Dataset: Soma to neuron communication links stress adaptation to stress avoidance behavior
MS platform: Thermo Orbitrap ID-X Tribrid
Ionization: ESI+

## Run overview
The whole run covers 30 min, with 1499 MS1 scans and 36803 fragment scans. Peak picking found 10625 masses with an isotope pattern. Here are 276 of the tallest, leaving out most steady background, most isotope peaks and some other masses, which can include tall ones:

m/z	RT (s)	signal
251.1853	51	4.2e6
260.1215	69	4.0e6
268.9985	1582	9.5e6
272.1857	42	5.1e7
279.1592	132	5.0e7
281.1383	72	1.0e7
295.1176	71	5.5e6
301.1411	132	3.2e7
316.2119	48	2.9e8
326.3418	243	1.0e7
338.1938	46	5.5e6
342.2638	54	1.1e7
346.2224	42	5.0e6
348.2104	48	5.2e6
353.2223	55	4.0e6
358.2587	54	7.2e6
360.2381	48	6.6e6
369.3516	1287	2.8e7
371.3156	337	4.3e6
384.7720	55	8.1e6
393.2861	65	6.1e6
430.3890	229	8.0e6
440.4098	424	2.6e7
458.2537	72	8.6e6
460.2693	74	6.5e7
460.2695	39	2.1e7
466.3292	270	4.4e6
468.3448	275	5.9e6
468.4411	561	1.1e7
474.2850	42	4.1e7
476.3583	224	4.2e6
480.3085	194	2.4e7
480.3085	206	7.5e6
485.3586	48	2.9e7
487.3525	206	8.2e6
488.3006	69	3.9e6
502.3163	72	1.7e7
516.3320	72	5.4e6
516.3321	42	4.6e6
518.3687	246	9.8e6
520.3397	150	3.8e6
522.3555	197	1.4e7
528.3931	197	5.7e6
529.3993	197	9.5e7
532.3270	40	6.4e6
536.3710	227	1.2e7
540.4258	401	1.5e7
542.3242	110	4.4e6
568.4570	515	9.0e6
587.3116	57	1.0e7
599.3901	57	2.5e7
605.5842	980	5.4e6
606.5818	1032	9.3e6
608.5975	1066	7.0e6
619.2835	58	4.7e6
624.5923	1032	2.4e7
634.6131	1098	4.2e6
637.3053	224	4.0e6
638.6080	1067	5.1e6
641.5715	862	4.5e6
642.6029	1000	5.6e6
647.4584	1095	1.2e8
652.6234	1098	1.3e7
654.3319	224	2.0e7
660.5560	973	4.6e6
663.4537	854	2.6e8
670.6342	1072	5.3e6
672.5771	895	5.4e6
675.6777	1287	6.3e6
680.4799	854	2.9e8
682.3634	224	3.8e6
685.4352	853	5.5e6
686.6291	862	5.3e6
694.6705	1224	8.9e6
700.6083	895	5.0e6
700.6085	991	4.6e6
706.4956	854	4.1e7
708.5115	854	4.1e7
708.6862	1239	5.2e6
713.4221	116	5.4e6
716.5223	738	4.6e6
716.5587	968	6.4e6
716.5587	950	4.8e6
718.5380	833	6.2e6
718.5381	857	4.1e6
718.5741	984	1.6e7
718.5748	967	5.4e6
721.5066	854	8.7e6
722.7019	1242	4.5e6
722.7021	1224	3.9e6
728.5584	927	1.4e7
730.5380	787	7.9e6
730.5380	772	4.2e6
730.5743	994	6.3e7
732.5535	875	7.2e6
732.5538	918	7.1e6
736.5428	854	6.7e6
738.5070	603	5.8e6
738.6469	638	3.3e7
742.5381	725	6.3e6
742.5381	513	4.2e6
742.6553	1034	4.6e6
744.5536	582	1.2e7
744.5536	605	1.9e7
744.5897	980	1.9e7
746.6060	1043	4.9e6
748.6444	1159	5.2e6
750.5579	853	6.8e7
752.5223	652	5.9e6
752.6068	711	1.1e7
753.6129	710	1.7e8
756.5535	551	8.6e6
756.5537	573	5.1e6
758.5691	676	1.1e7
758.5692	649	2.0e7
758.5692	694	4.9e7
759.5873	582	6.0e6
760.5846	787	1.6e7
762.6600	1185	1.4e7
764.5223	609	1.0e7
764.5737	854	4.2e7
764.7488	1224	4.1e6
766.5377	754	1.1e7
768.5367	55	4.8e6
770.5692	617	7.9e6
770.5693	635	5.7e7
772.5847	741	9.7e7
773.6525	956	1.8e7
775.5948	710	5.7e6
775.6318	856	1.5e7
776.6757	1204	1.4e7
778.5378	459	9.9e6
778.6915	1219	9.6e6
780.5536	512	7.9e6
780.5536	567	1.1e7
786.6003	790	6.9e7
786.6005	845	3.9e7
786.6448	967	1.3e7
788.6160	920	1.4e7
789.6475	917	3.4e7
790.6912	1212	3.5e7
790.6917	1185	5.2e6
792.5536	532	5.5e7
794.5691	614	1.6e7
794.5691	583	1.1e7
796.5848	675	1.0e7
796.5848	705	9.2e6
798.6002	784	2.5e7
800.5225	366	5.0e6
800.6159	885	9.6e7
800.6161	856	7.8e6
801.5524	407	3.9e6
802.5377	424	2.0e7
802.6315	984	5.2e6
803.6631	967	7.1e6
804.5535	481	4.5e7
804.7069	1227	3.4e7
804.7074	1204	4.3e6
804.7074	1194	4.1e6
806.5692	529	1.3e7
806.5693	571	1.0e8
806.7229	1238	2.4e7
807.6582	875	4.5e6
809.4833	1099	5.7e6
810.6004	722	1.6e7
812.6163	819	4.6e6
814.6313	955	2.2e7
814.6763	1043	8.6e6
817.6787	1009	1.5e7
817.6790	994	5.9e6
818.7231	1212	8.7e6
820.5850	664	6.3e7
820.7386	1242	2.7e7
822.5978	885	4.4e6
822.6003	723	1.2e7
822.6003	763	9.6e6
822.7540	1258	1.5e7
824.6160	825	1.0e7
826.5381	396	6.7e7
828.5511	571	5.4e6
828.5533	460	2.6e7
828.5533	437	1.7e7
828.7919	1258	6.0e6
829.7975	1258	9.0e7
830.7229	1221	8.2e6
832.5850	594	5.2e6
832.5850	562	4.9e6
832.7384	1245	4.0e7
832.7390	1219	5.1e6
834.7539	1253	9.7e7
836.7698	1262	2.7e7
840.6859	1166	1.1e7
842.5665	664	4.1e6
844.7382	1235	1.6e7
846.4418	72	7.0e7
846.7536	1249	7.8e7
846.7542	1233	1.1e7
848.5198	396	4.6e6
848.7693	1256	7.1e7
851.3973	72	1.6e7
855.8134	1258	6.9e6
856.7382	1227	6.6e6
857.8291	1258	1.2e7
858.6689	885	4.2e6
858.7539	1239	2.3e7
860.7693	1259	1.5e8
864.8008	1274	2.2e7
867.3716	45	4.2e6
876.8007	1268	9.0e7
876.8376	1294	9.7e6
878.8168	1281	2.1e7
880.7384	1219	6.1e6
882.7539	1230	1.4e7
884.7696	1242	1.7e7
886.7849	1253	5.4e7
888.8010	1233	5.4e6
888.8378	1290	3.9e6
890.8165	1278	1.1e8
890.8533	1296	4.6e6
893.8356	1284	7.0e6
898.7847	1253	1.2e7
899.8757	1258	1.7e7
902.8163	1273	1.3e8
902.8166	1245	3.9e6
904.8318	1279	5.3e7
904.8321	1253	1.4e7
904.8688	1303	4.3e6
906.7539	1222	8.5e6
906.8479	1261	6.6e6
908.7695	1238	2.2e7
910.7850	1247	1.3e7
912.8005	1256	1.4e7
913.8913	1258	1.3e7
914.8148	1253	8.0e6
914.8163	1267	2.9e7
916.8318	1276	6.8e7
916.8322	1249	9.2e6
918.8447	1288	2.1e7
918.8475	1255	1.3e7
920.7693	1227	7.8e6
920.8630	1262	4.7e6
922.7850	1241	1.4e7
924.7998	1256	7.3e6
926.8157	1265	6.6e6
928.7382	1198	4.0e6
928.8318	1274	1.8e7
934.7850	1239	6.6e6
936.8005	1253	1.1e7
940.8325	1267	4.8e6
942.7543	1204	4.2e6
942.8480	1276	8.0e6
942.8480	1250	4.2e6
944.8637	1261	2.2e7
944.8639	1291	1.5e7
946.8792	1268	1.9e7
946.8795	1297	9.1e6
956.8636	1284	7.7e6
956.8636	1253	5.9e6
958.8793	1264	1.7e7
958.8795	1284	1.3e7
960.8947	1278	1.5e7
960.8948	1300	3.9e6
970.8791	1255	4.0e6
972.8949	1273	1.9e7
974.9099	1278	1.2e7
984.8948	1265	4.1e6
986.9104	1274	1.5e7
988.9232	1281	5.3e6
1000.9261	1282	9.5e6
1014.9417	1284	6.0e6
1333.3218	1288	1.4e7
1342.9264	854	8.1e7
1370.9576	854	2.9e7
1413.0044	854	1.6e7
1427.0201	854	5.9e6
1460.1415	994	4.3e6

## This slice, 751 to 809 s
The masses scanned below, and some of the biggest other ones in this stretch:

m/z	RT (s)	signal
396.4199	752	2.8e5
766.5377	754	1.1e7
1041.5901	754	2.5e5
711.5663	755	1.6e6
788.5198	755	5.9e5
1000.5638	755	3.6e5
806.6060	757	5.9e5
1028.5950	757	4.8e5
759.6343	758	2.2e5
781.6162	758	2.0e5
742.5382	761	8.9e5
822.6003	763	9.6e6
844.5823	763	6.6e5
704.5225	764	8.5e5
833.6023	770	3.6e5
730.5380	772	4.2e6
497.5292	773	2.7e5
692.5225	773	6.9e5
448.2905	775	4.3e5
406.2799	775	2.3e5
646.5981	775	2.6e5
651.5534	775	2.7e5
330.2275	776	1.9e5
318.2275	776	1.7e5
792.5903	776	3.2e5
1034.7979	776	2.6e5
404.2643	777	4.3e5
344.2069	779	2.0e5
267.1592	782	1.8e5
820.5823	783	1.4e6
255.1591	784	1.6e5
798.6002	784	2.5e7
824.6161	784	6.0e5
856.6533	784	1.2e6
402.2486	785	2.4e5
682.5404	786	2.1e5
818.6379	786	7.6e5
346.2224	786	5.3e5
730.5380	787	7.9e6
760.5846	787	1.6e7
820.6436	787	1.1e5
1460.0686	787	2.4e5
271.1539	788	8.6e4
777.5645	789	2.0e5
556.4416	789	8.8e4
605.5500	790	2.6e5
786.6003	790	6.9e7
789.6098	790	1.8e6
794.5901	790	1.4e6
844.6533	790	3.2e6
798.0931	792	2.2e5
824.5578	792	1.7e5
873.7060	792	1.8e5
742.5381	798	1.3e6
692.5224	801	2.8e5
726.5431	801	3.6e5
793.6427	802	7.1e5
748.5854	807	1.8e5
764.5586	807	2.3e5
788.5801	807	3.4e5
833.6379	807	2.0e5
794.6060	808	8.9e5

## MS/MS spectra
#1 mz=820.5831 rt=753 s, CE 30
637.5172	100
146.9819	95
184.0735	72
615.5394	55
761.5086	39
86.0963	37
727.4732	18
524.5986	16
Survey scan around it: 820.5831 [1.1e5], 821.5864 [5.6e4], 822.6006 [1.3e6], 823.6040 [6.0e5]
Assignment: Best ion formula, uncertain: C47H83NO8P+.
Peaks: m/z 761.5086 C44H74O8P+ loss of C3H9N; m/z 184.0735 C5H15NO4P+; m/z 86.0963 C5H12N+

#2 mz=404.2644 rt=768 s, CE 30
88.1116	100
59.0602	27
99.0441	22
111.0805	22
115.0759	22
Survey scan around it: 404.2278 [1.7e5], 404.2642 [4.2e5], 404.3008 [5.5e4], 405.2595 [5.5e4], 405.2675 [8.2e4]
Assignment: Best ion formula, uncertain: C20H38NO7+. Another ion of the same compound would help confirm this. (p = 0.68).
Peaks: m/z 115.0759 C6H11O2+; m/z 111.0805 C7H11O+; m/z 99.0441 C5H7O2+; m/z 88.1116 C5H14N+

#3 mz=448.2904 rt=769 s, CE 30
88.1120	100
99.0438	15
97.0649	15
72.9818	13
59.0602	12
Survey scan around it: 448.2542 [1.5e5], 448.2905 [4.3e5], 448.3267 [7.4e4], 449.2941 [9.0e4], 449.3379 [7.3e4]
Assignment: By mass alone: 99.0438 C5H7O2+, 97.0649 C6H9O+, 88.1120 C5H14N+, 59.0602 C2H7N2+.

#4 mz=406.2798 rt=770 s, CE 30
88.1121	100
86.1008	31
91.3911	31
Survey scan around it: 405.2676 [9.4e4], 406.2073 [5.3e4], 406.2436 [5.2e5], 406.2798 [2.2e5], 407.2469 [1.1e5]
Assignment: Best ion formula, uncertain: C20H40NO7+. A better scan would help confirm this. (p = 0.83) The spectrum may be mixed.
Peaks: m/z 88.1121 C5H14N+

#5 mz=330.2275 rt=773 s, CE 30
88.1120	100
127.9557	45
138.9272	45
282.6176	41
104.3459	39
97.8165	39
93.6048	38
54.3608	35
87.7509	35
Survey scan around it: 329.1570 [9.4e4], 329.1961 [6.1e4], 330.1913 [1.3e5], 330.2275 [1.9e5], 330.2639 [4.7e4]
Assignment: Best ion formula, uncertain: C17H32NO5+. Much of the strong signal is not assigned to this ion. The spectrum may be mixed.

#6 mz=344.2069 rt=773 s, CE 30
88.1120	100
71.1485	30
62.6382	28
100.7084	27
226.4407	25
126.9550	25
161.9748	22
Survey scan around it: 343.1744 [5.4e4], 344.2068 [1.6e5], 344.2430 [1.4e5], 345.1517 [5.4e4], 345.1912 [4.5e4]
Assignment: Best ion formula, uncertain: C17H30NO6+. Another ion of the same compound would help confirm this. Much of the strong signal is not assigned to this ion. The spectrum may be mixed.

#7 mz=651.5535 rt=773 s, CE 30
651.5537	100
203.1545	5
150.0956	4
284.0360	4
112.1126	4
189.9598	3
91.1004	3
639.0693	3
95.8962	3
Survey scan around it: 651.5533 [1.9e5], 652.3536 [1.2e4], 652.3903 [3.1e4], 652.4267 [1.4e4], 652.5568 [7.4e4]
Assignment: Best ion formula, uncertain: C38H76NaO6+. Another ion of the same compound would help confirm this.

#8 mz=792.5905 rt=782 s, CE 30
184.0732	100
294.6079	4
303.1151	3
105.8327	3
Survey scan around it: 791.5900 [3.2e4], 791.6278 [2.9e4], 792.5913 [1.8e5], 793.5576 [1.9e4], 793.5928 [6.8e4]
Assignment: Ion C46H83NO7P+, likely [M+H]+ of C46H82NO7P; structure open. (p = 0.72).
Peaks: m/z 184.0732 C5H15NO4P+

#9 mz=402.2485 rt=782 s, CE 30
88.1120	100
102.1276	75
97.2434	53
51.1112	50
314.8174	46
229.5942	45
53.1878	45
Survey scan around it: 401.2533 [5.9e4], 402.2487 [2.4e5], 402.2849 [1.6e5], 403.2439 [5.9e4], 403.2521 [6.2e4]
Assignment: Best ion formula, uncertain: C20H36NO7+. Another ion of the same compound would help confirm this. Much of the strong signal is not assigned to this ion. The spectrum may be mixed.

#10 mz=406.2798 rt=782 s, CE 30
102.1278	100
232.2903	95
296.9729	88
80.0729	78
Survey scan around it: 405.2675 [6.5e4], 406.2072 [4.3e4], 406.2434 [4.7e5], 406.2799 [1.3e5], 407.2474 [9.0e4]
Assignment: Best ion formula, uncertain: C20H40NO7+. A better scan would help confirm this. Much of the strong signal is not assigned to this ion. The spectrum may be mixed.

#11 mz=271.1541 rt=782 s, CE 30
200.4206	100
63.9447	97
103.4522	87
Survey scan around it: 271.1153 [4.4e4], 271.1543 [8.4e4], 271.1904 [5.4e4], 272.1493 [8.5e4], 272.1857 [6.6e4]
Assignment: Best ion formula, uncertain: C14H23O5+. Another ion of the same compound would help confirm this. Much of the strong signal is not assigned to this ion. The spectrum may be mixed.

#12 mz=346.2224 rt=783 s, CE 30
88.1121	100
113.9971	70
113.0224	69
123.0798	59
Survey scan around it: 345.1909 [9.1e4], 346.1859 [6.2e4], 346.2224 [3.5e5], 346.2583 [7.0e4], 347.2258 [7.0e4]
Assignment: Best ion formula, uncertain: C17H32NO6+. (p = 0.52).
Peaks: m/z 123.0798 C8H11O+; m/z 113.0224 C5H5O3+; m/z 88.1121 C5H14N+

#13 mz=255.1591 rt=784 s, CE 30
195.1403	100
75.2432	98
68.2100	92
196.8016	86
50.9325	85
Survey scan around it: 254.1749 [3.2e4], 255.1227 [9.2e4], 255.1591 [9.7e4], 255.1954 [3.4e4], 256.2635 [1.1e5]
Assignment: Best ion formula, uncertain: C14H23O4+. A better scan would help confirm this. Much of the strong signal is not assigned to this ion. The spectrum may be mixed.

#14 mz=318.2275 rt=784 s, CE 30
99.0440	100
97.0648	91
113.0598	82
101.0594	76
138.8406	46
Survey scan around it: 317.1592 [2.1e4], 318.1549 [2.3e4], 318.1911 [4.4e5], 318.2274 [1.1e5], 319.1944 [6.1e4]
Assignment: Best ion formula, uncertain: C16H32NO5+. A better scan would help confirm this. (p = 0.87) The spectrum may be mixed.
Peaks: m/z 113.0598 C6H9O2+; m/z 101.0594 C5H9O2+; m/z 99.0440 C5H7O2+; m/z 97.0648 C6H9O+

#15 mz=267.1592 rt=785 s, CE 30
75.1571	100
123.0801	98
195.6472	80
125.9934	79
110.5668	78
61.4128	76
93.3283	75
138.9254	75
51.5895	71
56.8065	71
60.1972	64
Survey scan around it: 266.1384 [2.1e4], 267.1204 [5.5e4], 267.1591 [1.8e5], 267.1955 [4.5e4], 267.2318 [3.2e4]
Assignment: The ion is C15H23O4+. A better scan would help confirm this. Much of the strong signal is not assigned to this ion.

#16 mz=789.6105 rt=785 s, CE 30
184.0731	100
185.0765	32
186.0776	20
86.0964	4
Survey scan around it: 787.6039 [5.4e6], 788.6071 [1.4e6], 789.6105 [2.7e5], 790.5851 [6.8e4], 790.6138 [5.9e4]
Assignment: Best ion formula, uncertain: C43H86N2O8P+.
Peaks: m/z 184.0731 C5H15NO4P+

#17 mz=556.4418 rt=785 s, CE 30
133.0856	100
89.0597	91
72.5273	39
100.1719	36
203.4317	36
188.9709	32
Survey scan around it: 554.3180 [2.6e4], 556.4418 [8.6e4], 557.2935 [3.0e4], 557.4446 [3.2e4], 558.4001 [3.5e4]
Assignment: Best ion formula, uncertain: C28H62NO9+. (p = 0.67). Likely class: Organooxygen compounds.
Ranked candidates for C28H58O9 [M+NH4]+: Octaethylene glycol monododecyl ether, CCCCCCCCCCCCOCCOCCOCCOCCOCCOCCOCCOCCO, p=41%; CCCCCCCOCCOCCOCCOCCOCCOCCOCCOCCOCCCCC, p=3%; CCCCCCOCCOCCOCCOCCOCCOCCOCCOCCOCCCCCC, p=3%; something else, p=53%
Peaks: m/z 133.0856 C6H13O3+; m/z 89.0597 C4H9O2+

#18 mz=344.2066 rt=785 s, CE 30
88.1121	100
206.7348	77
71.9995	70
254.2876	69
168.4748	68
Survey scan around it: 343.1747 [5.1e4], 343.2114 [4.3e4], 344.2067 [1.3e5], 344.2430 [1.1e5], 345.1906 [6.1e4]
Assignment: Best ion formula, uncertain: C17H30NO6+. Another ion of the same compound would help confirm this. Much of the strong signal is not assigned to this ion. The spectrum may be mixed.

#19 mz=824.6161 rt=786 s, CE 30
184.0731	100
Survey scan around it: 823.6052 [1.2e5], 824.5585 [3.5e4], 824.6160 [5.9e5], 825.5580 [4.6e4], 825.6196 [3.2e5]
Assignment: The ion is C47H87NO8P+. (p = 1.00). Likely class: Glycerophospholipids.
Peaks: m/z 184.0731 C5H15NO4P+

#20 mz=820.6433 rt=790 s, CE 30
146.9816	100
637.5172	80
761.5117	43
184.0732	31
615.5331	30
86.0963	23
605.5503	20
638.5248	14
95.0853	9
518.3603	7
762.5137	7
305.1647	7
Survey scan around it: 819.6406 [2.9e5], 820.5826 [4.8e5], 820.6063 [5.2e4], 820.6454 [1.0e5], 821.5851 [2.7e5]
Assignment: By mass alone: 95.0853 C7H11+, 86.0963 C5H12N+. The spectrum may be mixed.

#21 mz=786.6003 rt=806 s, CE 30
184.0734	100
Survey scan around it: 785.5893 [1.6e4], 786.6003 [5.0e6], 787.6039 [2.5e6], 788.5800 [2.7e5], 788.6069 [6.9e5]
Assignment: The ion is C44H85NO8P+. (p = 1.00). Likely class: Glycerophospholipids.
Peaks: m/z 184.0734 C5H15NO4P+

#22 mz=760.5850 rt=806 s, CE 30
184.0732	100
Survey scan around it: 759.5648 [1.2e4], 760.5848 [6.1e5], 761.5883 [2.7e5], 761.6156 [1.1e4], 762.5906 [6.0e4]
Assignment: Ion C42H83NO8P+, likely [M+H]+ of C42H82NO8P; structure open. (p = 0.94). Likely class: Glycerophospholipids.
Peaks: m/z 184.0732 C5H15NO4P+

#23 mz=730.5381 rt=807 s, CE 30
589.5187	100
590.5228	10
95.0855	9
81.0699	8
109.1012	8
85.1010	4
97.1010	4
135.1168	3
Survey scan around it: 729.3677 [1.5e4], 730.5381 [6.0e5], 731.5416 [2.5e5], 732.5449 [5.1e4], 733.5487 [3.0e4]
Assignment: Lipid: PE 35:2 (C40H76NO8P, [M+H]+).
Peaks: m/z 589.5187 C38H69O4+; m/z 109.1012 C8H13+; m/z 95.0855 C7H11+; m/z 81.0699 C6H9+

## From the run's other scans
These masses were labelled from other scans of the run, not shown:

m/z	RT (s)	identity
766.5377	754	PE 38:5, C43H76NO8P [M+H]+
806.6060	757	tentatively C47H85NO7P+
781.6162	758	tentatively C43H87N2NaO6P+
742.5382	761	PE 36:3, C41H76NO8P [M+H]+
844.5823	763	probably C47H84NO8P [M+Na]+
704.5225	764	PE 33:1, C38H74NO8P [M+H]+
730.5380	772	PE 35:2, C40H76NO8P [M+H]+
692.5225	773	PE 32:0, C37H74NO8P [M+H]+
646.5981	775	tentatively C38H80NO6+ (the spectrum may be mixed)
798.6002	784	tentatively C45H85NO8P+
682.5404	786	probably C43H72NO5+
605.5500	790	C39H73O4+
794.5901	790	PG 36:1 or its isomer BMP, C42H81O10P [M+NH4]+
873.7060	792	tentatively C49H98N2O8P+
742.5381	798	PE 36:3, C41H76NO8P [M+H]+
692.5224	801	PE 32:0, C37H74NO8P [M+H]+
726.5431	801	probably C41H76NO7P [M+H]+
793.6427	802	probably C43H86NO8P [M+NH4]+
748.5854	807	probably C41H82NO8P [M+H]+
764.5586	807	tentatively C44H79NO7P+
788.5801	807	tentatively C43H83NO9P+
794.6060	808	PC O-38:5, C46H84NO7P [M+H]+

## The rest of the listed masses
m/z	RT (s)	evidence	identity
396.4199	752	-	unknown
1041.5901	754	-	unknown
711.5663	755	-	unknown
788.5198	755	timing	probably [M+Na]+ of the molecule that gives 766.5377 (PE 38:5)
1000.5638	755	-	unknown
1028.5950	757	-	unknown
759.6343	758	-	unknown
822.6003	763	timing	probably [M+H]+ of the molecule that gives 844.5823 (C47H84NO8P)
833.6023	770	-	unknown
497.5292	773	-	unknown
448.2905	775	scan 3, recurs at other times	unknown (perhaps background, or a peak's tail)
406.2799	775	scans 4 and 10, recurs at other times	tentatively C20H40NO7+ (the spectrum may be mixed) (perhaps background, or a peak's tail)
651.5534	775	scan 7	tentatively C38H76NaO6+
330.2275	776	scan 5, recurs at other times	tentatively C17H32NO5+ (the spectrum may be mixed) (perhaps background, or a peak's tail)
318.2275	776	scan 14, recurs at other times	tentatively C16H32NO5+ (the spectrum may be mixed) (perhaps background, or a peak's tail)
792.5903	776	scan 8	probably C46H82NO7P [M+H]+
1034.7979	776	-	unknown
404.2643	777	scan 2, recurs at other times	tentatively C20H38NO7+ (perhaps background, or a peak's tail)
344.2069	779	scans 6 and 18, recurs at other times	tentatively C17H30NO6+ (the spectrum may be mixed) (perhaps background, or a peak's tail)
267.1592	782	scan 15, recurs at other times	probably C15H23O4+ (the spectrum may be mixed) (perhaps background, or a peak's tail)
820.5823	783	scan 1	tentatively C47H83NO8P+
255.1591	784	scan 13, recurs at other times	tentatively C14H23O4+ (the spectrum may be mixed) (perhaps background, or a peak's tail)
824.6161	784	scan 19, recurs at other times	C47H87NO8P+ (perhaps background, or a peak's tail)
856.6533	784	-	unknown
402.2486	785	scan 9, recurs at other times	tentatively C20H36NO7+ (the spectrum may be mixed) (perhaps background, or a peak's tail)
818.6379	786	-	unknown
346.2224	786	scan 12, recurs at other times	tentatively C17H32NO6+ (perhaps background, or a peak's tail)
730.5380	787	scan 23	PE 35:2, C40H76NO8P [M+H]+
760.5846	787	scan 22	probably C42H82NO8P [M+H]+
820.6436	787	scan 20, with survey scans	probably an isotope peak of 818.6379
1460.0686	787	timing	probably [2M+H]+ of the molecule that gives 730.5380 (PE 35:2)
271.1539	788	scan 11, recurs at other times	tentatively C14H23O5+ (the spectrum may be mixed) (perhaps background, or a peak's tail)
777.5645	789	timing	probably [M+H]+ of the molecule that gives 794.5901 (PG 36:1 or its isomer BMP)
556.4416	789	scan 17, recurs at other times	tentatively C28H62NO9+ (perhaps background, or a peak's tail)
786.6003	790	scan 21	C44H85NO8P+
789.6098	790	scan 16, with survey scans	probably an isotope peak of 786.6003, and not the ion that its scan alone suggests
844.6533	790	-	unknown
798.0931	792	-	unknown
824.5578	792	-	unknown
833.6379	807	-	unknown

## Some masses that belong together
- At 754 s, 2 masses probably come from one molecule, PE 38:5 (C43H76NO8P): 766.5377 [M+H]+ and 788.5198 [M+Na]+.
- At 763 s, 2 masses probably come from one molecule, C47H84NO8P: 844.5823 [M+Na]+ and 822.6003 [M+H]+.
- At 787 s, 2 masses probably come from one molecule, PE 35:2 (C40H76NO8P): 730.5380 [M+H]+ and 1460.0686 [2M+H]+.
- At 790 s, 2 masses probably come from one molecule, PG 36:1 or its isomer BMP (C42H81O10P): 794.5901 [M+NH4]+ and 777.5645 [M+H]+.